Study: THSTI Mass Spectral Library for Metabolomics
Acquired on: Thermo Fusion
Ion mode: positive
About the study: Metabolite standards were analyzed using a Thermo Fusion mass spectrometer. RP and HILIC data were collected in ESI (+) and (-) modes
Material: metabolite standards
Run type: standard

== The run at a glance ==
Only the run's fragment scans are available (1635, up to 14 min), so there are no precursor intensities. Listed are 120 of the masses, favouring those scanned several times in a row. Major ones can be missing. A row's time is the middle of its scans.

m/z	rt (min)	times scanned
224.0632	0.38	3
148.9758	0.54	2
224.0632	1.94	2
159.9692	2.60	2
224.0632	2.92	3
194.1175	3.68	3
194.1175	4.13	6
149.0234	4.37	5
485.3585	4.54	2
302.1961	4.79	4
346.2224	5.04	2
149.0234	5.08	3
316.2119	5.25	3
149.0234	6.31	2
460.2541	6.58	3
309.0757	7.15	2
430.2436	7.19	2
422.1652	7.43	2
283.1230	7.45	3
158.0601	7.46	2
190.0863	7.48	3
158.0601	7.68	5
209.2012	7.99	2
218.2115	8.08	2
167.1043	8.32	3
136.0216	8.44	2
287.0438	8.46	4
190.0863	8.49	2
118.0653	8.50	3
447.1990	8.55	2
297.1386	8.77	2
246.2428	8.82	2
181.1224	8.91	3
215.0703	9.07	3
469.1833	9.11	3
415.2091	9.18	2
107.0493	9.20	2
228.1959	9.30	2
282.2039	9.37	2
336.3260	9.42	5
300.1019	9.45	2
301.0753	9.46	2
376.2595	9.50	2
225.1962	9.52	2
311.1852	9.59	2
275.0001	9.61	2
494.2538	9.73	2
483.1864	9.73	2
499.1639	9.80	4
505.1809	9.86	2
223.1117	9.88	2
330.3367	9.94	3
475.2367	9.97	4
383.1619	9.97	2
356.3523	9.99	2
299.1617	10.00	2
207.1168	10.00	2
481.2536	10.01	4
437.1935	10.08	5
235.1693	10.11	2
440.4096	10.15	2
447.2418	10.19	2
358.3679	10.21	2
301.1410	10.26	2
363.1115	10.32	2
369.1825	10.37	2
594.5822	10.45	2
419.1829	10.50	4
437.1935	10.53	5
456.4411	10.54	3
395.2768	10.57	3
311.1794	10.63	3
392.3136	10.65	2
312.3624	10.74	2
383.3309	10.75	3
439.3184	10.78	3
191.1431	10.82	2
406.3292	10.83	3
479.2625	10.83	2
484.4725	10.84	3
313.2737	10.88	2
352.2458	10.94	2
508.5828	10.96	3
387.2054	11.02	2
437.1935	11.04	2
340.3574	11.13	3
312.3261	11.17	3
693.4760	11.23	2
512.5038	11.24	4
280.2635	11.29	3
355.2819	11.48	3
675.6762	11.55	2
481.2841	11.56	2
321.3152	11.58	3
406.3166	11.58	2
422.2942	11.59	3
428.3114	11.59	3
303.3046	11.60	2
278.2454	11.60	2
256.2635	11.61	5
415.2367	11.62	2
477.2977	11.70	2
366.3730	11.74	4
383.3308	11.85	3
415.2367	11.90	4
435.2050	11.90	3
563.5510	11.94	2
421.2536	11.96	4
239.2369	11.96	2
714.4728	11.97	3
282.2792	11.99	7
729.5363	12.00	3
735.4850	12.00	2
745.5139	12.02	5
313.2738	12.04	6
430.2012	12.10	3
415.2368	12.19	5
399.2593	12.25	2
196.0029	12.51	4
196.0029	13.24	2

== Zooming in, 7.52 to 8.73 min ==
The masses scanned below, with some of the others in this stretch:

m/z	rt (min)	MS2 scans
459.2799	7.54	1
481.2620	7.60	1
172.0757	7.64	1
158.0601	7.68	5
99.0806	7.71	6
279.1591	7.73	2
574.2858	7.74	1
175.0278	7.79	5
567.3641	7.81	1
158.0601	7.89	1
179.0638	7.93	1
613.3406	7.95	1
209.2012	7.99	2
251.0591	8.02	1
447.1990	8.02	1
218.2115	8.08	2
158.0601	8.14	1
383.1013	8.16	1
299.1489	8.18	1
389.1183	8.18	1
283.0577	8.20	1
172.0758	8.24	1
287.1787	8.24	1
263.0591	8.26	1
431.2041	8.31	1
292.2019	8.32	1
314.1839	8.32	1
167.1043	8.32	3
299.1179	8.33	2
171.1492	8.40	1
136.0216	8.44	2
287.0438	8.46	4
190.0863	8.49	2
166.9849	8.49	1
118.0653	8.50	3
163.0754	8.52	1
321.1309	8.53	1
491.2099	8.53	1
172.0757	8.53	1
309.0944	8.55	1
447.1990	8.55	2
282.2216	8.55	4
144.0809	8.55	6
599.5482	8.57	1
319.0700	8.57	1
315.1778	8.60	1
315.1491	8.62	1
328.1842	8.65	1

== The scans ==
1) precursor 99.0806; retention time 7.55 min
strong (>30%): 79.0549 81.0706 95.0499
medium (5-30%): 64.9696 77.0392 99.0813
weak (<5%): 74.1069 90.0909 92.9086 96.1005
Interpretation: C6H11O+; most likely C6H10O as [M+H]+. No structure assigned.

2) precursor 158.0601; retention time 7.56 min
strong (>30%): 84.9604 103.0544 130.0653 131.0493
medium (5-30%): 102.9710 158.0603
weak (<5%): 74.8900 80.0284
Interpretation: Tentative composition C10H8NO+. Confidence 0.77.
Peak assignments:
- 158.0603 precursor
- 131.0493 C9H7O+ (loss of HCN)
- 130.0653 C9H8N+ (loss of CO)
- 103.0544 C8H7+ (loss of C2HNO)

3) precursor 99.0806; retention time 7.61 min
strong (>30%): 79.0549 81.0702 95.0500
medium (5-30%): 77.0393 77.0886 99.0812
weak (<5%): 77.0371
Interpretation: C6H11O+; most likely C6H10O as [M+H]+. No structure assigned.

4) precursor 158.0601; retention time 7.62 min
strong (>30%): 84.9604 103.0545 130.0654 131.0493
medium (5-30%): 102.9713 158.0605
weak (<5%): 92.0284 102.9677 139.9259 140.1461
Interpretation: Tentative composition C10H8NO+. Confidence 0.77.
Peak assignments:
- 158.0605 precursor
- 131.0493 C9H7O+ (loss of HCN)
- 130.0654 C9H8N+ (loss of CO)
- 103.0545 C8H7+ (loss of C2HNO)

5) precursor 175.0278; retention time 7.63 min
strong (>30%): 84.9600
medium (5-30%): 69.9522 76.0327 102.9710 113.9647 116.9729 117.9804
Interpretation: Likely inorganic or metal-containing ion. Confidence 0.80.

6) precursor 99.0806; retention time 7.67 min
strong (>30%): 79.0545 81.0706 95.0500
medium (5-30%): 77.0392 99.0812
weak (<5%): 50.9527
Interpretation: C6H11O+; most likely C6H10O as [M+H]+. No structure assigned.

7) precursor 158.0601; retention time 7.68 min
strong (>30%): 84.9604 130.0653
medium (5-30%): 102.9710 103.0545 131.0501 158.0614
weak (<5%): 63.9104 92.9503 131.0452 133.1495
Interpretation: Tentative composition C10H8NO+. Much of the strong signal is not assigned to this ion.

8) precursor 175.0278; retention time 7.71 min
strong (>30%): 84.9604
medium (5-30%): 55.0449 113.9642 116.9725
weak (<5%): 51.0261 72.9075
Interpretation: Likely inorganic or metal-containing ion. A better scan would help confirm this. Confidence 0.78.

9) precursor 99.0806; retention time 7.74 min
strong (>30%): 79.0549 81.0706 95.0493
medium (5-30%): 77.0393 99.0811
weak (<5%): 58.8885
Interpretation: C6H11O+; most likely C6H10O as [M+H]+. No structure assigned.

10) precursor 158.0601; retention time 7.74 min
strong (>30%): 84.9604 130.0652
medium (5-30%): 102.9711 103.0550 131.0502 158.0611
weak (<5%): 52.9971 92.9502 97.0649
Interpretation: Tentative composition C10H8NO+. Much of the strong signal is not assigned to this ion.

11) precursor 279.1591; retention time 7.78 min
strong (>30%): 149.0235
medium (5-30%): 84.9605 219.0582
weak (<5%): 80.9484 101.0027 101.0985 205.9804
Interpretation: C16H23O4+; most likely C16H22O4 as [M+H]+. No structure assigned. Confidence 0.99. Likely class: Benzene and substituted derivatives.
Peak assignments:
- 149.0235 C8H5O3+ (loss of C8H18O)

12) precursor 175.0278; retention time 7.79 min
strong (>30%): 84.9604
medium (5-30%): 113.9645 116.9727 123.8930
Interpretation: Likely inorganic or metal-containing ion. A better scan would help confirm this. Confidence 0.78.

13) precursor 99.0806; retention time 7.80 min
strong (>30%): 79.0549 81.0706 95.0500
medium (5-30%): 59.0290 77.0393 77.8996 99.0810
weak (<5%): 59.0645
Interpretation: C6H11O+; most likely C6H10O as [M+H]+. No structure assigned.

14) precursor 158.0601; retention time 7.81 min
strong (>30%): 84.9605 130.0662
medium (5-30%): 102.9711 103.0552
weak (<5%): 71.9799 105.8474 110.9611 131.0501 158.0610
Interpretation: Tentative composition C10H8NO+. Much of the strong signal is not assigned to this ion.

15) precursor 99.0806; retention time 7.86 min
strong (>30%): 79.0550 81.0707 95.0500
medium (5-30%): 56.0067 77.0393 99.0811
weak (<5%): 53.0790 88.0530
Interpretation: C6H11O+; most likely C6H10O as [M+H]+. No structure assigned.

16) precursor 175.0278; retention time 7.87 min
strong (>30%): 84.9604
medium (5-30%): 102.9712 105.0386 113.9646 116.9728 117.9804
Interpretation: Likely inorganic or metal-containing ion. Confidence 0.80.

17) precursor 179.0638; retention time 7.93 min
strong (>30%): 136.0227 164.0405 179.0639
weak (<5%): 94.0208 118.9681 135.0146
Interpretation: Tentative composition C9H11N2S+. This spectrum alone may not be enough to confirm it. Confidence 0.84.
Peak assignments:
- 179.0639 precursor
- 164.0405 C8H8N2S+•
- 136.0227 C7H6NS+ (loss of C2H5N)
Possible structures (probability):
- N,N-dimethyl-1,3-benzothiazol-2-amine, CN(C)c1nc2ccccc2s1 as [M+H]+ 13%
- N,N-dimethyl-1,3-benzothiazol-1-ium-1-amine, CN(C)[s+]1cnc2ccccc21 as [M]+ 4%
- not listed 83%

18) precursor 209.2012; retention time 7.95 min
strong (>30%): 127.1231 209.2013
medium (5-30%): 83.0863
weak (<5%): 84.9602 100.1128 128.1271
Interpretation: C13H25N2+; most likely C13H24N2 as [M+H]+. No structure assigned. Confidence 0.91.
Peak assignments:
- 209.2013 precursor
- 127.1231 C7H15N2+ (loss of C6H10)
- 83.0863 C6H11+ (loss of C7H14N2)

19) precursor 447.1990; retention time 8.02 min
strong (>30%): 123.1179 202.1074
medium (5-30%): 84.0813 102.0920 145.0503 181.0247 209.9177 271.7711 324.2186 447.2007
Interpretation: Fragments with one fitting formula: 145.0503 C6H9O4+, 102.0920 C5H12NO+, 84.0813 C5H10N+.

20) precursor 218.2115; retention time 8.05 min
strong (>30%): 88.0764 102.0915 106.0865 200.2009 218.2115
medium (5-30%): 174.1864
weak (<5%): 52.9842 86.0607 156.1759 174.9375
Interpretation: The ion is C12H28NO2+. Confidence 1.00.
Peak assignments:
- 218.2115 precursor
- 200.2009 C12H26NO+ (loss of H2O)
- 174.1864 C10H24NO+ (loss of C2H4O)
- 156.1759 C10H22N+ (loss of C2H6O2)

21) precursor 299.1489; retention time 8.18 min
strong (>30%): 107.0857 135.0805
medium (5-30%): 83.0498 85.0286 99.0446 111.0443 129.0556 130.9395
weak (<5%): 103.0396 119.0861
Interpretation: C15H23O6+; most likely C15H22O6 as [M+H]+. No structure assigned. Confidence 0.94.
Peak assignments:
- 135.0805 C9H11O+ (loss of C6H12O5)
- 129.0556 C6H9O3+ (loss of C9H14O3)
- 119.0861 C9H11+ (loss of C6H12O6)
- 111.0443 C6H7O2+ (loss of C9H16O4)
- 107.0857 C8H11+ (loss of C7H12O6)
- 99.0446 C5H7O2+
- 85.0286 C4H5O2+
- 83.0498 C5H7O+
Possible structures for C15H22O6 [M+H]+ (probability):
- Cc1ccc(C2OCC(O)C(C(O)C(O)CO)O2)cc1C 13%
- Cc1ccc(C2OC(CO)C(O)C(C(O)CO)O2)cc1C 8%
- Cc1ccc(C2OCC(O)C(C(O)C(O)CO)O2)c(C)c1 6%
- not listed 73%

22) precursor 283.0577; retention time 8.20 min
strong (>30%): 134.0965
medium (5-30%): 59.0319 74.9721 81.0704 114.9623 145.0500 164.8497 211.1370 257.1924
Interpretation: Fragments with one fitting formula: 145.0500 C6H9O4+, 134.0965 C9H12N+, 81.0704 C6H9+.

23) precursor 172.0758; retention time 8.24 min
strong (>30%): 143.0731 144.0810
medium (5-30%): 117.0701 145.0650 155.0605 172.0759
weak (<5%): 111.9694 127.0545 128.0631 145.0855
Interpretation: The ion is C11H10NO+. Confidence 1.00.
Peak assignments:
- 172.0759 precursor
- 145.0650 C10H9O+ (loss of HCN)
- 144.0810 C10H10N+ (loss of CO)
- 143.0731 C10H9N+•
- 127.0545 C10H7+ (loss of CH3NO)
- 117.0701 C9H9+ (loss of C2HNO)

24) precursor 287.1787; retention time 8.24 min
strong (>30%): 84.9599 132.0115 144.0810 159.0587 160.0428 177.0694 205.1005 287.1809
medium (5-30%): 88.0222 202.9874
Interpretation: Unassigned.

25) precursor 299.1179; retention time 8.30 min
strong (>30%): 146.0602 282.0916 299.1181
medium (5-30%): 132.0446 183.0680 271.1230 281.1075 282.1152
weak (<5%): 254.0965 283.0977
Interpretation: C20H15N2O+; most likely C20H14N2O as [M+H]+. No structure assigned. Confidence 0.92.
Peak assignments:
- 299.1181 precursor
- 282.1152 C20H14N2+•
- 282.0916 C20H12NO+ (loss of NH3)
- 281.1075 C20H13N2+ (loss of H2O)
- 271.1230 C19H15N2+ (loss of CO)
- 254.0965 C19H12N+ (loss of CH3NO)
- 183.0680 C12H9NO+•
- 146.0602 C9H8NO+ (loss of C11H7N)
- 132.0446 C8H6NO+ (loss of C12H9N)

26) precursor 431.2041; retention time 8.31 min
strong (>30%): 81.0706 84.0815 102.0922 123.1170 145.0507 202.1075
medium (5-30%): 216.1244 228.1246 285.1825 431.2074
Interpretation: Fragments with one fitting formula: 123.1170 C9H15+, 84.0815 C5H10N+, 81.0706 C6H9+.

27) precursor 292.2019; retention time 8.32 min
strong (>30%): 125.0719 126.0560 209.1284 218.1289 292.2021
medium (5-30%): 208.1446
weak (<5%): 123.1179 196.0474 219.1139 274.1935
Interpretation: C16H26N3O2+; most likely C16H25N3O2 as [M+H]+. No structure assigned. Confidence 0.97. Likely class: Organonitrogen compounds.
Peak assignments:
- 292.2021 precursor
- 218.1289 C12H16N3O+ (loss of C4H10O)
- 209.1284 C11H17N2O2+ (loss of C5H9N)
- 208.1446 C11H18N3O+ (loss of C5H8O)
- 126.0560 C6H8NO2+ (loss of C10H18N2)
- 125.0719 C6H9N2O+ (loss of C10H17NO)

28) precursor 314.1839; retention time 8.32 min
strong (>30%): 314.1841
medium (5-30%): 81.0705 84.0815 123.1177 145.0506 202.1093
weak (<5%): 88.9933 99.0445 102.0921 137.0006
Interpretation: Appears at about the same time as scan 27, and together they fit one molecule, C16H25N3O2, as [M+H]+ there and [M+Na]+ here. That would make the ion C16H25N3NaO2+.
Peak assignments:
- 314.1841 precursor
- 145.0506 C7H8NNaO+•
- 123.1177 C9H15+ (loss of C7H10N3NaO2)
- 102.0921 C5H12NO+
- 99.0445 C5H7O2+
- 84.0815 C5H10N+
- 81.0705 C6H9+

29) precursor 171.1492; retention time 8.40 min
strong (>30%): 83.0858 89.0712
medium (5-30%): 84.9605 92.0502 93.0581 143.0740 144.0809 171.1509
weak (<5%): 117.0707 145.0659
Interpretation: C9H19N2O+; most likely C9H18N2O as [M+H]+. No structure assigned. Confidence 0.95.
Peak assignments:
- 171.1509 precursor
- 93.0581 C6H7N+•
- 92.0502 C6H6N+
- 89.0712 C3H9N2O+ (loss of C6H10)
- 83.0858 C6H11+ (loss of C3H8N2O)

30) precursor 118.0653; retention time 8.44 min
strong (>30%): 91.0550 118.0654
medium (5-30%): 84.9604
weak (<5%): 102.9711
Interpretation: The ion is C8H8N+. Confidence 1.00.
Peak assignments:
- 118.0654 precursor
- 91.0550 C7H7+ (loss of HCN)

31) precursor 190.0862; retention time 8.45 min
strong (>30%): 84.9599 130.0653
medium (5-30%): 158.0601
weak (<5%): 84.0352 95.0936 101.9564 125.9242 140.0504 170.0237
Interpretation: C11H12NO2+; most likely C11H11NO2 as [M+H]+. No structure assigned. Confidence 0.99.
Peak assignments:
- 158.0601 C10H8NO+ (loss of CH4O)
- 130.0653 C9H8N+ (loss of C2H4O2)
Possible structures for C11H11NO2 [M+H]+ (probability):
- Indole-3-propionic acid, O=C(O)CCc1c[nH]c2ccccc12 35%
- not listed 65%

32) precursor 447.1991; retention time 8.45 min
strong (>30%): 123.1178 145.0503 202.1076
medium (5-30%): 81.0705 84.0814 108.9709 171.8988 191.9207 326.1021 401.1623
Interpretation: Fragments with one fitting formula: 145.0503 C6H9O4+, 84.0814 C5H10N+, 81.0705 C6H9+.

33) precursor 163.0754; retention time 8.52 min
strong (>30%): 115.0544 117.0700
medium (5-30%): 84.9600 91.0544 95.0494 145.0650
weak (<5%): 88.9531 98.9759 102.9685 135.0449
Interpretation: C10H11O2+; most likely C10H10O2 as [M+H]+. No structure assigned. Confidence 0.96.
Peak assignments:
- 145.0650 C10H9O+ (loss of H2O)
- 117.0700 C9H9+ (loss of CH2O2)
- 115.0544 C9H7+ (loss of CH4O2)
- 95.0494 C6H7O+ (loss of C4H4O)
- 91.0544 C7H7+ (loss of C3H4O2)

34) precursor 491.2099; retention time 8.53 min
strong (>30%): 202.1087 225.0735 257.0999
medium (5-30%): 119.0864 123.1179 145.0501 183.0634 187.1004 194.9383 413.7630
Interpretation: Fragments with one fitting formula: 145.0501 C6H9O4+, 119.0864 C9H11+.

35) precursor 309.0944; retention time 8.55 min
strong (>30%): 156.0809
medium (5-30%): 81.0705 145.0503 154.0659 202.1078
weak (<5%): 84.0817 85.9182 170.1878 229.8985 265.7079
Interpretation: Fragments with one fitting formula: 156.0809 C11H10N+, 145.0503 C6H9O4+, 81.0705 C6H9+. Ranked ion formulas (unconfirmed): C11H21N2O4S2+ 0.11.

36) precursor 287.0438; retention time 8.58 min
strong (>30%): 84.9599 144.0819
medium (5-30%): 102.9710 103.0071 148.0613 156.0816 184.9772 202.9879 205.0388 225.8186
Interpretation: Fragments with one fitting formula: 148.0613 C5H10NO4+.

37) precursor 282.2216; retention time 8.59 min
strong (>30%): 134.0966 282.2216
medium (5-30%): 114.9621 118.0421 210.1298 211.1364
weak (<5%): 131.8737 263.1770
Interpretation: C20H28N+; most likely C20H27N as [M+H]+. No structure assigned. Confidence 0.90.
Peak assignments:
- 282.2216 precursor
- 211.1364 C15H17N+•
- 134.0966 C9H12N+ (loss of C11H16)

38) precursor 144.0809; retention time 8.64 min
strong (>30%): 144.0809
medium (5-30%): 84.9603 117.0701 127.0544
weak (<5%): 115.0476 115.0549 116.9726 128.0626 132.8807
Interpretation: The ion is C10H10N+. Confidence 1.00.
Peak assignments:
- 144.0809 precursor
- 128.0626 C10H8+•
- 127.0544 C10H7+ (loss of NH3)
- 117.0701 C9H9+ (loss of HCN)
- 115.0549 C9H7+ (loss of CH3N)

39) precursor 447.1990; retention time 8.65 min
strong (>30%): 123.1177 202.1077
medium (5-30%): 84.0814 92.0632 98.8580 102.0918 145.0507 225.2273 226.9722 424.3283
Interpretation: Fragments with one fitting formula: 102.0918 C5H12NO+, 84.0814 C5H10N+.

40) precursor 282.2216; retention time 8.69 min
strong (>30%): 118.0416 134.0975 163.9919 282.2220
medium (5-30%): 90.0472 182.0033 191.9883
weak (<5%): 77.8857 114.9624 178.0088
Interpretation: The ion is C20H28N+. A better scan would help confirm this. Much of the strong signal is not assigned to this ion.

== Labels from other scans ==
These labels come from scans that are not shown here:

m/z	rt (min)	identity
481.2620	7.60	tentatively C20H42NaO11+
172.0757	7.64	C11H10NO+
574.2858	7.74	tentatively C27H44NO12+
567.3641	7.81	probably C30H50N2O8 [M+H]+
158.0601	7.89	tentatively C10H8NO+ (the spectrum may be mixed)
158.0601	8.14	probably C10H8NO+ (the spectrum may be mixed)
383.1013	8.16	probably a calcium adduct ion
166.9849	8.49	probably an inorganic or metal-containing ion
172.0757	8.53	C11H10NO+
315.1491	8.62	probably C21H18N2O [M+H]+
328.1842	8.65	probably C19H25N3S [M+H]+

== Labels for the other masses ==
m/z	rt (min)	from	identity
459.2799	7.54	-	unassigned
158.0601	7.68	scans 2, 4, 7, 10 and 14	tentatively C10H8NO+
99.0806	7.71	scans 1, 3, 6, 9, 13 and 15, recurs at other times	probably C6H10O [M+H]+ (perhaps background, or a peak's tail)
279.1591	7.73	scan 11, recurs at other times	probably C16H22O4 [M+H]+ (perhaps background, or a peak's tail)
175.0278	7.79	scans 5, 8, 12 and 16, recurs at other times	probably an inorganic or metal-containing ion (perhaps background, or a peak's tail)
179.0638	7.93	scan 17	tentatively C9H11N2S+
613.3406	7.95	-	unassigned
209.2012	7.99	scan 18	probably C13H24N2 [M+H]+
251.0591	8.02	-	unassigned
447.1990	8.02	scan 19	unassigned
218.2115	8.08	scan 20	C12H28NO2+
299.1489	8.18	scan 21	probably C15H22O6 [M+H]+
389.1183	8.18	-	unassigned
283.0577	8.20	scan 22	unassigned
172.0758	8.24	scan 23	C11H10NO+
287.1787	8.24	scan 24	unassigned
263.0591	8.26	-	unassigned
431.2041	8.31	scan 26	unassigned
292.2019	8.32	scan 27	probably C16H25N3O2 [M+H]+
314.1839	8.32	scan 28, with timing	probably [M+Na]+ of the molecule that gives 292.2019 (C16H25N3O2)
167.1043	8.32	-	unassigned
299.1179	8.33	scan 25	probably C20H14N2O [M+H]+
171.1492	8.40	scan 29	probably C9H18N2O [M+H]+
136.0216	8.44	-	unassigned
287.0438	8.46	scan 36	unassigned
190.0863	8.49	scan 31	probably C11H11NO2 [M+H]+
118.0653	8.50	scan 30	C8H8N+
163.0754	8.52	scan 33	probably C10H10O2 [M+H]+
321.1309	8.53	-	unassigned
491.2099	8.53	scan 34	unassigned
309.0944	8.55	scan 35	unassigned
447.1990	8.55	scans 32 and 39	unassigned
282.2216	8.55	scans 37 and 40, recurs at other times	probably C20H27N [M+H]+ (perhaps background, or a peak's tail)
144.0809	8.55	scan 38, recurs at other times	C10H10N+ (perhaps background, or a peak's tail)
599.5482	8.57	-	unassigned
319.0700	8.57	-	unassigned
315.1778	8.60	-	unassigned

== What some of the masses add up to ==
- At 8.32 min, 2 masses probably come from one molecule, C16H25N3O2: 292.2019 [M+H]+ and 314.1839 [M+Na]+.